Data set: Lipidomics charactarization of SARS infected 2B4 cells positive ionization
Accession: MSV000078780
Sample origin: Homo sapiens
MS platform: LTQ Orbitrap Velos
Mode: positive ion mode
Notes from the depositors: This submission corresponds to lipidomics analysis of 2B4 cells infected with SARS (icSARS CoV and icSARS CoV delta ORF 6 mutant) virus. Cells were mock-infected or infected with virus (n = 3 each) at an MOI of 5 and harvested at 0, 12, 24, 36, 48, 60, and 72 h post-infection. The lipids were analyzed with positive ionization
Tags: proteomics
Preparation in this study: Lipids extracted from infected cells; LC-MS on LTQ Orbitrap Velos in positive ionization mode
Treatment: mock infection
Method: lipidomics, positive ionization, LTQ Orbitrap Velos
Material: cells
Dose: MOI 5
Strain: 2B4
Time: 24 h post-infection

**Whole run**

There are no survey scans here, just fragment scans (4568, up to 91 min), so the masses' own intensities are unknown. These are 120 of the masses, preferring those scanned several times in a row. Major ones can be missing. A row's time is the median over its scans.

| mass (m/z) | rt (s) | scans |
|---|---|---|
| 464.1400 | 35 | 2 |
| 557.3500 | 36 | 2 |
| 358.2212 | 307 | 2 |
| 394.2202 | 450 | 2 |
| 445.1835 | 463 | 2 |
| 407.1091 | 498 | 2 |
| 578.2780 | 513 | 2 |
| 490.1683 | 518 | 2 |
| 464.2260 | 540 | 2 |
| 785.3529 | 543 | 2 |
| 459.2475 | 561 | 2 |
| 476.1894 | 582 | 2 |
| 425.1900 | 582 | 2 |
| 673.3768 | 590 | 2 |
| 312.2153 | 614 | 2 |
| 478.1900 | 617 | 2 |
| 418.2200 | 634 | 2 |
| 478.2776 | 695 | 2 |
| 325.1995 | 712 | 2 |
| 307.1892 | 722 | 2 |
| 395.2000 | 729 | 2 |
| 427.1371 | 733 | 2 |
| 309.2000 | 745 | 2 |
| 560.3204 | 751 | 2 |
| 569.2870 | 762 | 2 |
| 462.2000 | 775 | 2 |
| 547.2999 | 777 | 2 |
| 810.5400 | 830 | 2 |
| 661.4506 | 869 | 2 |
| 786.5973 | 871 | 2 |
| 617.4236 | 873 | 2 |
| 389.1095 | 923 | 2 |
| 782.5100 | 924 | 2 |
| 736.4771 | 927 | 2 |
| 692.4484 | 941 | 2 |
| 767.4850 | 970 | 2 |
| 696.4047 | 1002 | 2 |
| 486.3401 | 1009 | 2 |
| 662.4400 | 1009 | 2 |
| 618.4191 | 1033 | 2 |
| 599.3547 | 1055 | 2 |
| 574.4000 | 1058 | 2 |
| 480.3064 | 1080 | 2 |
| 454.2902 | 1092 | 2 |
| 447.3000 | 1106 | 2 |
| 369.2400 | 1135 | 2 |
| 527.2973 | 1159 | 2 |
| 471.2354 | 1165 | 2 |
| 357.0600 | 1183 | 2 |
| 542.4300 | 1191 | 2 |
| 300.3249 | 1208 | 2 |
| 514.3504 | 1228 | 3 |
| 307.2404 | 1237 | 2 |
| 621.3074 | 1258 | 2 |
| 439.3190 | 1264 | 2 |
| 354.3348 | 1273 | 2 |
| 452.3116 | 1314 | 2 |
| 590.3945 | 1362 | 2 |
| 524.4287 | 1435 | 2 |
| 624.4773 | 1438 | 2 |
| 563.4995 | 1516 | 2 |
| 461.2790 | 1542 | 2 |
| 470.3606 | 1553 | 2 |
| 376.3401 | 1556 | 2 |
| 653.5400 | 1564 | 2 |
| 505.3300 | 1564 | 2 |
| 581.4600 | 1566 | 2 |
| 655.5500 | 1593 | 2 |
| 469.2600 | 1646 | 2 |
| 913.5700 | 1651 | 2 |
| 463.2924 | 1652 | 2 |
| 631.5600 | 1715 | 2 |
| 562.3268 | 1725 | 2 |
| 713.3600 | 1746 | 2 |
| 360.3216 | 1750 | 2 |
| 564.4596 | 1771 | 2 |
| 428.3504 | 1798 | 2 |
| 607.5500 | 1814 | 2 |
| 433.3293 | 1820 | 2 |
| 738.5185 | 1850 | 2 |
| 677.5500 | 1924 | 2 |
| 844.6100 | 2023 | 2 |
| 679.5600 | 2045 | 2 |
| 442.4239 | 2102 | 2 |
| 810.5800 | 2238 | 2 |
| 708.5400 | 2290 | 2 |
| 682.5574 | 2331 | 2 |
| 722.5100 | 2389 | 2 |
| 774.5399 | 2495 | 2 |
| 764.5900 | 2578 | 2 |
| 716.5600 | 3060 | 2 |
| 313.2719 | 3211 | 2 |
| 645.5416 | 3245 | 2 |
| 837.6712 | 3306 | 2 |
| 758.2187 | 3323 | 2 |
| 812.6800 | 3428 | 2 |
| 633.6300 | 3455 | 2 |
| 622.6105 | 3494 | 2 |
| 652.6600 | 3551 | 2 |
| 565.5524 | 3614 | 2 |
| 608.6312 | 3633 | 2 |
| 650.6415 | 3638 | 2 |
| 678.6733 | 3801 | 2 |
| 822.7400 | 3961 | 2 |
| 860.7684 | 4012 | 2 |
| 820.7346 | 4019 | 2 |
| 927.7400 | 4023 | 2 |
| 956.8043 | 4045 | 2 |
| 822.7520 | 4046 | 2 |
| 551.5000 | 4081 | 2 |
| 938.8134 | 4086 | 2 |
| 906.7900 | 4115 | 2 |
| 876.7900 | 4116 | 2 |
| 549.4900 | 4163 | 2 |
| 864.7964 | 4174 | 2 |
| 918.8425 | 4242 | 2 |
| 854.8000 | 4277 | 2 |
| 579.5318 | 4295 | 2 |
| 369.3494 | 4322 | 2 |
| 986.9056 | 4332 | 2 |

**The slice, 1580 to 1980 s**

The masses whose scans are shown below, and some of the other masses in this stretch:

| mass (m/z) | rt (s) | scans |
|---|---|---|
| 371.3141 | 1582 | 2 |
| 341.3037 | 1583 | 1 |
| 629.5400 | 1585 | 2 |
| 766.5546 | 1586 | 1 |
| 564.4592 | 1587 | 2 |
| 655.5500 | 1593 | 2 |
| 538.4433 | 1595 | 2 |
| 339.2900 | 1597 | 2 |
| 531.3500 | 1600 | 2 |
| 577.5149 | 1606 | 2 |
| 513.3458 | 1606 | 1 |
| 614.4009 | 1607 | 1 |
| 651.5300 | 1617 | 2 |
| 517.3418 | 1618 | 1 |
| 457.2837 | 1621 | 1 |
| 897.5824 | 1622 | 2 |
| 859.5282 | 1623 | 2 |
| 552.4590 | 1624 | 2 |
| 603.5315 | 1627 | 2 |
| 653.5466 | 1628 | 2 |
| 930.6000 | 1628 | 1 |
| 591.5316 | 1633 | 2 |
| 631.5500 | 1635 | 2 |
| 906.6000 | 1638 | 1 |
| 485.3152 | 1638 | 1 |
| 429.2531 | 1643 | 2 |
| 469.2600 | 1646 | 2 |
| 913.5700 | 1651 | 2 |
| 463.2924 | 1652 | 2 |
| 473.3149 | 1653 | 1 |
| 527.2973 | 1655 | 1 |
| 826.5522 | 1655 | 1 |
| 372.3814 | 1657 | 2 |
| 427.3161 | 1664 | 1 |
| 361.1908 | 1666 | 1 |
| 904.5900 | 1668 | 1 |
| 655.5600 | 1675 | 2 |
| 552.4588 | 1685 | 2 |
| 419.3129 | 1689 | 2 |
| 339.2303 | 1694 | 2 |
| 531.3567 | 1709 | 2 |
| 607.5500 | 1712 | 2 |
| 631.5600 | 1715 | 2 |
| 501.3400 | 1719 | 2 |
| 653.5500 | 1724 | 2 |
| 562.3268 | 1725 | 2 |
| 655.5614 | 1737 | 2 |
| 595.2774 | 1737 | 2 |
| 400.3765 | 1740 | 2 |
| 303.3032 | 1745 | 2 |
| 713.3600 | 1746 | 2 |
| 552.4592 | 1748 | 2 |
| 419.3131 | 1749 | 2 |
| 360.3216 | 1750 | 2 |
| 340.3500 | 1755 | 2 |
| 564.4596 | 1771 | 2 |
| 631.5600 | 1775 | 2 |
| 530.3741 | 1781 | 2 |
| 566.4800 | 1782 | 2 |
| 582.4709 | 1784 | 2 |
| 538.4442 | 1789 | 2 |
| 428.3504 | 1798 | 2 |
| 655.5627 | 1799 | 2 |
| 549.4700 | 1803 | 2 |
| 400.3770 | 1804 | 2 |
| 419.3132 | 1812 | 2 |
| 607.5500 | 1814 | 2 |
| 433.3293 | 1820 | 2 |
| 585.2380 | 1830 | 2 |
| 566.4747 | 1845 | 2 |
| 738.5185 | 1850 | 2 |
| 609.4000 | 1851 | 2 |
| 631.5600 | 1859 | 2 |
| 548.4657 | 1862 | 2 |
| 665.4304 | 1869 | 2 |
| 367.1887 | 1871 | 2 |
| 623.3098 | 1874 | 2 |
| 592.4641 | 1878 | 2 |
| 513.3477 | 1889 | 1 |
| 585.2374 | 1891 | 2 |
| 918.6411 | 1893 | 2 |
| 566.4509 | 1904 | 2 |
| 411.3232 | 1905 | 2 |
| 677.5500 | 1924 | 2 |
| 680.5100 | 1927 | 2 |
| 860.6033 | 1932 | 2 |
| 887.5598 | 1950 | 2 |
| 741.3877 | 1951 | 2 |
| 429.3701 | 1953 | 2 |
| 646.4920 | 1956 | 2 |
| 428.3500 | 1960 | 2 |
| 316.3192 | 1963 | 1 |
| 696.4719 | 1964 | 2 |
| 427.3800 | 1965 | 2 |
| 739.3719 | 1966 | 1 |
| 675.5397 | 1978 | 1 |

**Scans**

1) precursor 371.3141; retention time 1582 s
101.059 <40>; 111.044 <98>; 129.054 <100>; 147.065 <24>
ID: [M+H]+ of C22H42O4, probably Di(2-ethylhexyl) adipate, CCCCC(CC)COC(=O)CCCCC(=O)OCC(CC)CCCC.
Candidates for C22H42O4 [M+H]+, with the chance of each: Di(2-ethylhexyl) adipate, CCCCC(CC)COC(=O)CCCCC(=O)OCC(CC)CCCC, p=76%; Dioctyl adipate, CCCCCCCCOC(=O)CCCCC(=O)OCCCCCCCC, p=7%; none of these, p=17%

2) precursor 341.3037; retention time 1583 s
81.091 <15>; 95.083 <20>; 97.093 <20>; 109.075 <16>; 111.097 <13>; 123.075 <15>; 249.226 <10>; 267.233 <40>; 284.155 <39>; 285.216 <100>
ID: Best ion formula, uncertain: C21H41O3+. A better scan would help confirm this. Much of the strong signal is not assigned to this ion.

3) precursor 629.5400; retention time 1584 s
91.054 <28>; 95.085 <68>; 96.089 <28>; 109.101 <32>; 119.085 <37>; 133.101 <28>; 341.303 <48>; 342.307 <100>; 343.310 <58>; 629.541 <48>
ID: By mass alone: 133.101 C10H13+, 119.085 C9H11+, 109.101 C8H13+, 95.085 C7H11+, 91.054 C7H7+. Commonly read as 91.054 (benzyl or tropylium), though other structures fit.

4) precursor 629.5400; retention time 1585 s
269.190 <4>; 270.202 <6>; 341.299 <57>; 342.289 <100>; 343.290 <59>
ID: Best ion formula, uncertain: C41H71O4+. What was isolated is the M+2 isotope of that ion.

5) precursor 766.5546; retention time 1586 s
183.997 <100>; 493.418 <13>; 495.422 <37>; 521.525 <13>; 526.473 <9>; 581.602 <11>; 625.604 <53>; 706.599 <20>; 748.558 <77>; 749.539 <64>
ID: Best ion formula, uncertain: C40H81NO10P+. A better scan would help confirm this.

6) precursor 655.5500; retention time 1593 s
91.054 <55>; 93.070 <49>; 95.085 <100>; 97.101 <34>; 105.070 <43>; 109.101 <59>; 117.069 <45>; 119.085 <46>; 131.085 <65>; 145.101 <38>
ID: Tentative formulas, best first: C39H75O7+, score 0.23. By mass alone: 131.085 C10H11+, 109.101 C8H13+, 95.085 C7H11+, 93.070 C7H9+, 91.054 C7H7+. Commonly read as 91.054 (benzyl or tropylium), though other structures fit.

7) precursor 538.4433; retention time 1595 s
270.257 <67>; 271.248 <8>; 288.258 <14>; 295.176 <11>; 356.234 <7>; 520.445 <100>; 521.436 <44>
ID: Best ion formula, uncertain: C32H60NO5+. A better scan would help confirm this.

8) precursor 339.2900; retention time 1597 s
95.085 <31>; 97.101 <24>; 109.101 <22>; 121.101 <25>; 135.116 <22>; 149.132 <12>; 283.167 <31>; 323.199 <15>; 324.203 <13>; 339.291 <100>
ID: By mass alone: 135.116 C10H15+, 121.101 C9H13+, 109.101 C8H13+, 97.101 C7H13+, 95.085 C7H11+.

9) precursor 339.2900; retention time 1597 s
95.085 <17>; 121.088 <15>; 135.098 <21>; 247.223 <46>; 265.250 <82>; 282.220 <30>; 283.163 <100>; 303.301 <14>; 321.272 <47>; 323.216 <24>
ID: By mass alone: 95.085 C7H11+.

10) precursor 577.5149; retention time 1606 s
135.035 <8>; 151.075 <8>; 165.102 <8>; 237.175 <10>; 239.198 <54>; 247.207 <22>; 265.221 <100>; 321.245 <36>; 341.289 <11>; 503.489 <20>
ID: Ion formula C37H69O4+; adduct and structure open. A better scan would help confirm this.

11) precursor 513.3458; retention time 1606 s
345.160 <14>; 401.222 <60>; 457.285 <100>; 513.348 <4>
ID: Best ion formula, uncertain: C32H50O3P+.
Candidates for C32H49O3P [M+H]+, with the chance of each: CC(C)COp1oc2c(C(C)(C)C)cc(C(C)(C)C)cc2c2cc(C(C)(C)C)cc(C(C)(C)C)c2o1, p=12%; CCCCOp1oc2c(C(C)(C)C)cc(C(C)(C)C)cc2c2cc(C(C)(C)C)cc(C(C)(C)C)c2o1 (in silico), p=8%; CC(C)COp1oc2c(CC(C)C)cc(CC(C)C)cc2c2cc(CC(C)C)cc(CC(C)C)c2o1, p=4%; none of these, p=76%

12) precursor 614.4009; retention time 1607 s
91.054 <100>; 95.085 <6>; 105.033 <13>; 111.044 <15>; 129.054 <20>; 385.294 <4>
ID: Ion C36H56NO7+, likely [M+NH4]+ of C36H52O7; structure open.

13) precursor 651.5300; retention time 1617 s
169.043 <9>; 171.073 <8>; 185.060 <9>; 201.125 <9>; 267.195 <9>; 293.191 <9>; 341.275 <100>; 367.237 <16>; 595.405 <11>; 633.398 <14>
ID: Ion formula C43H71O4+; adduct and structure open. A better scan would help confirm this. Much of the strong signal is not assigned to this ion.

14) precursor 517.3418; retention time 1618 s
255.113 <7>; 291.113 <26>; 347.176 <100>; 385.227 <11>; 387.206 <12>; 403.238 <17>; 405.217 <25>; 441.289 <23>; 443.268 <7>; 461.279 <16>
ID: Best ion formula, uncertain: C31H50O4P+.

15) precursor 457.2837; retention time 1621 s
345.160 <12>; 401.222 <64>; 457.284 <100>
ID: Best ion formula, uncertain: C28H42O3P+. A better scan would help confirm this.
Candidates for C28H41O3P [M+H]+, with the chance of each: CC(C)(C)c1cc(C(C)(C)C)c2op(O)oc3c(C(C)(C)C)cc(C(C)(C)C)cc3c2c1, p=17%; none of these, p=83%

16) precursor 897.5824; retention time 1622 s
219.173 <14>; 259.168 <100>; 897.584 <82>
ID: Best ion formula, uncertain: C49H86O12P+. This ion alone may not settle the call.

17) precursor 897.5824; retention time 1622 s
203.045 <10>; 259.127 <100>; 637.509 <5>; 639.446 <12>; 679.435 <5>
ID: Best ion formula, uncertain: C49H86O12P+. This ion alone may not settle the call.

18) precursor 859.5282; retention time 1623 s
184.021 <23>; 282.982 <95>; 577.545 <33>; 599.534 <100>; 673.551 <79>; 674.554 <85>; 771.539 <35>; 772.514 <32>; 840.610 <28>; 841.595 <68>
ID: Best ion formula, uncertain: C45H80O13P+. A better scan would help confirm this.

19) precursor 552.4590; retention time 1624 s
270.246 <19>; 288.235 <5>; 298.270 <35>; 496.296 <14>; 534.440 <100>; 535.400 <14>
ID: Best ion formula, uncertain: C33H62NO5+. A better scan would help confirm this.

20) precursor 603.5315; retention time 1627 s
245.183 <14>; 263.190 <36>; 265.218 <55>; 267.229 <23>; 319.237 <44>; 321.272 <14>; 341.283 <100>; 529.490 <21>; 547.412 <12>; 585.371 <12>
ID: Best ion formula, uncertain: C39H71O4+. A better scan would help confirm this. Much of the strong signal is not assigned to this ion.

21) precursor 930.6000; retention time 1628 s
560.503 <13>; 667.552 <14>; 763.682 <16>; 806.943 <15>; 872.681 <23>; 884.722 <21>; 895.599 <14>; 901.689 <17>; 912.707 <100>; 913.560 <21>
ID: Best ion formula, uncertain: C49H89NO13P+. A better scan would help confirm this. Much of the strong signal is not assigned to this ion.

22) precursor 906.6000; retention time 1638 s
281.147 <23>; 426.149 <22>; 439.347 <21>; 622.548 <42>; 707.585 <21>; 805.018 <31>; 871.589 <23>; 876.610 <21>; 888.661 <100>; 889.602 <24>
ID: Best ion formula, uncertain: C47H89NO13P+. This ion alone may not settle the call.

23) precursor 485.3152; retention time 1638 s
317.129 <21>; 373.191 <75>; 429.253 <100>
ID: Best ion formula, uncertain: C30H46O3P+. Likely class: Benzene and substituted derivatives.

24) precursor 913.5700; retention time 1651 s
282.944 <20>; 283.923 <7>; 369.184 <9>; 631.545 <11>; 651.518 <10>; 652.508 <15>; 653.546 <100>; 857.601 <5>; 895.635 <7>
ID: Ion C47H87NaO13P+, likely [M+Na]+ of C47H87O13P; structure open. A better scan would help confirm this.

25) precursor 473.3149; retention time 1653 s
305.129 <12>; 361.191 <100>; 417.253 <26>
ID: Best ion formula, uncertain: C29H46O3P+. Likely class: Benzene and substituted derivatives.

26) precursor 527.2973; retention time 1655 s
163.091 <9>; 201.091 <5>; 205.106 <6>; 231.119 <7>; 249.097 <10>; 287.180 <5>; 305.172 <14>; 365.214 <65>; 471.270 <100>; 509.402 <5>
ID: Best ion formula, uncertain: C31H43O7+. A better scan would help confirm this.

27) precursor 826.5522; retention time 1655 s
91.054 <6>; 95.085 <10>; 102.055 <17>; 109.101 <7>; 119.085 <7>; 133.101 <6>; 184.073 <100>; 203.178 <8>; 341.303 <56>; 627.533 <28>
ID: Ion C45H81NO10P+, likely [M+H]+ of C45H80NO10P; structure open. Likely class: Glycerophospholipids. A better scan would help confirm this.
Candidates for C45H80NO10P [M+H]+, with the chance of each: CCCCCC=CCC=CCC=CCC=CCCCC(=O)OC(COC(=O)CCCCCCCCCCCCCCCCC)COP(=O)(O)OCCNCC(=O)O, p=18%; none of these, p=82%

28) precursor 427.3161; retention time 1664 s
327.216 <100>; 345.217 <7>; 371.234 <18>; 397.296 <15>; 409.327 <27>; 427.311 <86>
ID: Not annotated.

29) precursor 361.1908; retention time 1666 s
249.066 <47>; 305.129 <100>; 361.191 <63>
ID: Best ion formula, uncertain: C21H30O3P+. Likely class: Benzene and substituted derivatives.
Candidates for C21H29O3P [M+H]+, with the chance of each: CC(C)(C)c1ccc(OP(C)(=O)Oc2ccc(C(C)(C)C)cc2)cc1, p=19%; CC(C)(C)c1ccccc1OP(C)(=O)Oc1ccccc1C(C)(C)C (in silico), p=3%; none of these, p=78%

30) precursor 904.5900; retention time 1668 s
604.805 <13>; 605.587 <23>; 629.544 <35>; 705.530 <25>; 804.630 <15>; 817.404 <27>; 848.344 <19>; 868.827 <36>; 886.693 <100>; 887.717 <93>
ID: Best ion formula, uncertain: C47H87NO13P+. A better scan would help confirm this. Much of the strong signal is not assigned to this ion.

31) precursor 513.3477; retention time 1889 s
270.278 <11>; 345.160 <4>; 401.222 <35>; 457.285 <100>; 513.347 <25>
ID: Fragments: 457.285 C28H42O3P+, 401.222 C24H34O3P+. Best ion formula, uncertain: C32H50O3P+.
Candidates for C32H49O3P [M+H]+, with the chance of each: CC(C)COp1oc2c(C(C)(C)C)cc(C(C)(C)C)cc2c2cc(C(C)(C)C)cc(C(C)(C)C)c2o1, p=12%; CCCCOp1oc2c(C(C)(C)C)cc(C(C)(C)C)cc2c2cc(C(C)(C)C)cc(C(C)(C)C)c2o1 (in silico), p=8%; CC(C)COp1oc2c(CC(C)C)cc(CC(C)C)cc2c2cc(CC(C)C)cc(CC(C)C)c2o1, p=4%; none of these, p=76%

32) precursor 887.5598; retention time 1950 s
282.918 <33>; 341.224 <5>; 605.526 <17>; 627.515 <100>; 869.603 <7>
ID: Ion C45H85NaO13P+, likely [M+Na]+ of C45H85O13P; structure open. Likely class: Glycerophospholipids. A better scan would help confirm this.

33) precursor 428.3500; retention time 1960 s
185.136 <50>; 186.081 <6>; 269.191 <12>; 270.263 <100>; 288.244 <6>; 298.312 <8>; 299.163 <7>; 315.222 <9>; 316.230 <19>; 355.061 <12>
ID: Best ion formula, uncertain: C28H46NO2+. A better scan would help confirm this. Much of the strong signal is not assigned to this ion.

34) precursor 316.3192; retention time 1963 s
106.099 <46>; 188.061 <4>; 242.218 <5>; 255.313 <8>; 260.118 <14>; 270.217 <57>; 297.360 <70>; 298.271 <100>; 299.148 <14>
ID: Best ion formula, uncertain: C19H42NO2+. A better scan would help confirm this.

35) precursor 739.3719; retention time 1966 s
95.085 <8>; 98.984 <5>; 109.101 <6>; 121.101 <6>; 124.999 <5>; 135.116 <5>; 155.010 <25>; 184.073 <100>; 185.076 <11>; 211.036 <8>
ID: By mass alone: 135.116 C10H15+, 121.101 C9H13+, 109.101 C8H13+, 95.085 C7H11+.

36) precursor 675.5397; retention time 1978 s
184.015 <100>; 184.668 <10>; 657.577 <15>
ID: Likely the lipid PE-Cer 35:1;O2 (C37H75N2O6P, [M+H]+).

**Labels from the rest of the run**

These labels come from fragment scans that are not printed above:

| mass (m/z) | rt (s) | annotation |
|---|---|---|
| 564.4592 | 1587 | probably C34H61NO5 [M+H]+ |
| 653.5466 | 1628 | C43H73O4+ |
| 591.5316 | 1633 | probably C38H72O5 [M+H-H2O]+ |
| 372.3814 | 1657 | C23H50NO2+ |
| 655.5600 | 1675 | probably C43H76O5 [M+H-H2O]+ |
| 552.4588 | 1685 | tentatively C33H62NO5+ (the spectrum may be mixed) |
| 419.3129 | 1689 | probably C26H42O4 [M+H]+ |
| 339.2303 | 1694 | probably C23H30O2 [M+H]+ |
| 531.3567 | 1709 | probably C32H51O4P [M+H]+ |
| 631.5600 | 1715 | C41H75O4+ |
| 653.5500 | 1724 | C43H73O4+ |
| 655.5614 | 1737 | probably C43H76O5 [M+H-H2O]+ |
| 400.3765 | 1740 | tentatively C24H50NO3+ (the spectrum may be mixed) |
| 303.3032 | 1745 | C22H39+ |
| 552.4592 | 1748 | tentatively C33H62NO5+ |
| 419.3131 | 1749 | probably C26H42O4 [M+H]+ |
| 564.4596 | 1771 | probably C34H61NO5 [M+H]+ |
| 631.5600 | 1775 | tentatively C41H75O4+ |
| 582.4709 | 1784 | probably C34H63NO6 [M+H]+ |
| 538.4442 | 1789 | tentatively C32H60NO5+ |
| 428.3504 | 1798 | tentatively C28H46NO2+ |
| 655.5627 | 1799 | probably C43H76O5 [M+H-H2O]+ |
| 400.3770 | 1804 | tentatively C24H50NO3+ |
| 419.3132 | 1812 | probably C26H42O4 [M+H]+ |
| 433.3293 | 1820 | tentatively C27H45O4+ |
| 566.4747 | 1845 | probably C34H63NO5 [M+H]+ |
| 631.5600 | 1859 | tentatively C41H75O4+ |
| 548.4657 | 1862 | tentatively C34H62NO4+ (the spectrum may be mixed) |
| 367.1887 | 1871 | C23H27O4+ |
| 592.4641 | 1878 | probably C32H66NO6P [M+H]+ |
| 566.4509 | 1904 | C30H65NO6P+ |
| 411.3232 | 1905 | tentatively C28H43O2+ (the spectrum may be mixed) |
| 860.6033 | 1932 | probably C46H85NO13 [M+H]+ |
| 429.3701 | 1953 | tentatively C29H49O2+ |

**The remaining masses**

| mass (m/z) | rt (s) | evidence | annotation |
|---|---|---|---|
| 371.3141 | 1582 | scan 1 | likely Di(2-ethylhexyl) adipate, C22H42O4 [M+H]+, usually a lab contaminant |
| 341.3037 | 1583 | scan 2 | tentatively C21H41O3+ (the spectrum may be mixed) |
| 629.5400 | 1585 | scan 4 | perhaps an isotope peak of C41H71O4+ |
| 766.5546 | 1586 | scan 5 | tentatively C40H81NO10P+ |
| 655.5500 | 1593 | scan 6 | no label |
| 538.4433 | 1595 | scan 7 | tentatively C32H60NO5+ |
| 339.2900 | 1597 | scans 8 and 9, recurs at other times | no label (perhaps background, or a peak's tail) |
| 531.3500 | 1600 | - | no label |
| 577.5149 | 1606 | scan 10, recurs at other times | probably C37H69O4+ (perhaps background, or a peak's tail) |
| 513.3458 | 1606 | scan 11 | tentatively C32H50O3P+ |
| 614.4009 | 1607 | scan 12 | probably C36H52O7 [M+NH4]+ |
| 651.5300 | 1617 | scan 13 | probably C43H71O4+ (the spectrum may be mixed) |
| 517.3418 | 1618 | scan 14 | tentatively C31H50O4P+ |
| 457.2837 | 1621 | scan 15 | tentatively C28H42O3P+ |
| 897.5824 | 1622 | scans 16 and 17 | tentatively C49H86O12P+ |
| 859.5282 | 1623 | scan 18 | tentatively C45H80O13P+ |
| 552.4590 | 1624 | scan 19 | tentatively C33H62NO5+ |
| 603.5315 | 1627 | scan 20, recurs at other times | tentatively C39H71O4+ (the spectrum may be mixed) (perhaps background, or a peak's tail) |
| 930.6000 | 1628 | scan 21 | tentatively C49H89NO13P+ (the spectrum may be mixed) |
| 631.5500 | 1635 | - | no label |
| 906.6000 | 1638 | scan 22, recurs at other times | tentatively C47H89NO13P+ (perhaps background, or a peak's tail) |
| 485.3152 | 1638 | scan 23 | tentatively C30H46O3P+ |
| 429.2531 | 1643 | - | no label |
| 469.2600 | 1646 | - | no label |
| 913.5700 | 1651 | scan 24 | probably C47H87O13P [M+Na]+ |
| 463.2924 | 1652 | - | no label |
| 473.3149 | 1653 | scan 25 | tentatively C29H46O3P+ |
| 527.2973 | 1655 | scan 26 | tentatively C31H43O7+ |
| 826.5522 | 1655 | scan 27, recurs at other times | probably C45H80NO10P [M+H]+ (perhaps background, or a peak's tail) |
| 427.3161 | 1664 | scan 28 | no label |
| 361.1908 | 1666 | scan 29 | tentatively C21H30O3P+ |
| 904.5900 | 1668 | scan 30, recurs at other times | tentatively C47H87NO13P+ (the spectrum may be mixed) (perhaps background, or a peak's tail) |
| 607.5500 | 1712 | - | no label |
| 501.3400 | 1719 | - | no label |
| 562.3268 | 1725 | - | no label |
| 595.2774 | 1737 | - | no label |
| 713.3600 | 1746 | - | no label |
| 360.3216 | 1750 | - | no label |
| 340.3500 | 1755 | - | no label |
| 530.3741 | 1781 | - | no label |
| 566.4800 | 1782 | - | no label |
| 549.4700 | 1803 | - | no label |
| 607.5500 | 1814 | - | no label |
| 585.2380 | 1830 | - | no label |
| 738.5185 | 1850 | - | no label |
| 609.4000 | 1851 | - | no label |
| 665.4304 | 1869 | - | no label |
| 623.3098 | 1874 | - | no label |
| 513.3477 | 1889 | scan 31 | tentatively C32H50O3P+ |
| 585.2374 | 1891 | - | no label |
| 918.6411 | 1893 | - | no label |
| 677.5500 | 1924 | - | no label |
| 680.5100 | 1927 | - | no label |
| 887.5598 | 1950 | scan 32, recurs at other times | probably C45H85O13P [M+Na]+ (perhaps background, or a peak's tail) |
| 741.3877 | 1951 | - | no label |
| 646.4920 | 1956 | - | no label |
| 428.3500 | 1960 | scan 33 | tentatively C28H46NO2+ (the spectrum may be mixed) |
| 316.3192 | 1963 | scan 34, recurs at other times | tentatively C19H42NO2+ (perhaps background, or a peak's tail) |
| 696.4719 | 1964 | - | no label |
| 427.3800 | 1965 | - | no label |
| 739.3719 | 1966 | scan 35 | no label |
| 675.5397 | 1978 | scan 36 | likely PE-Cer 35:1;O2, C37H75N2O6P [M+H]+ |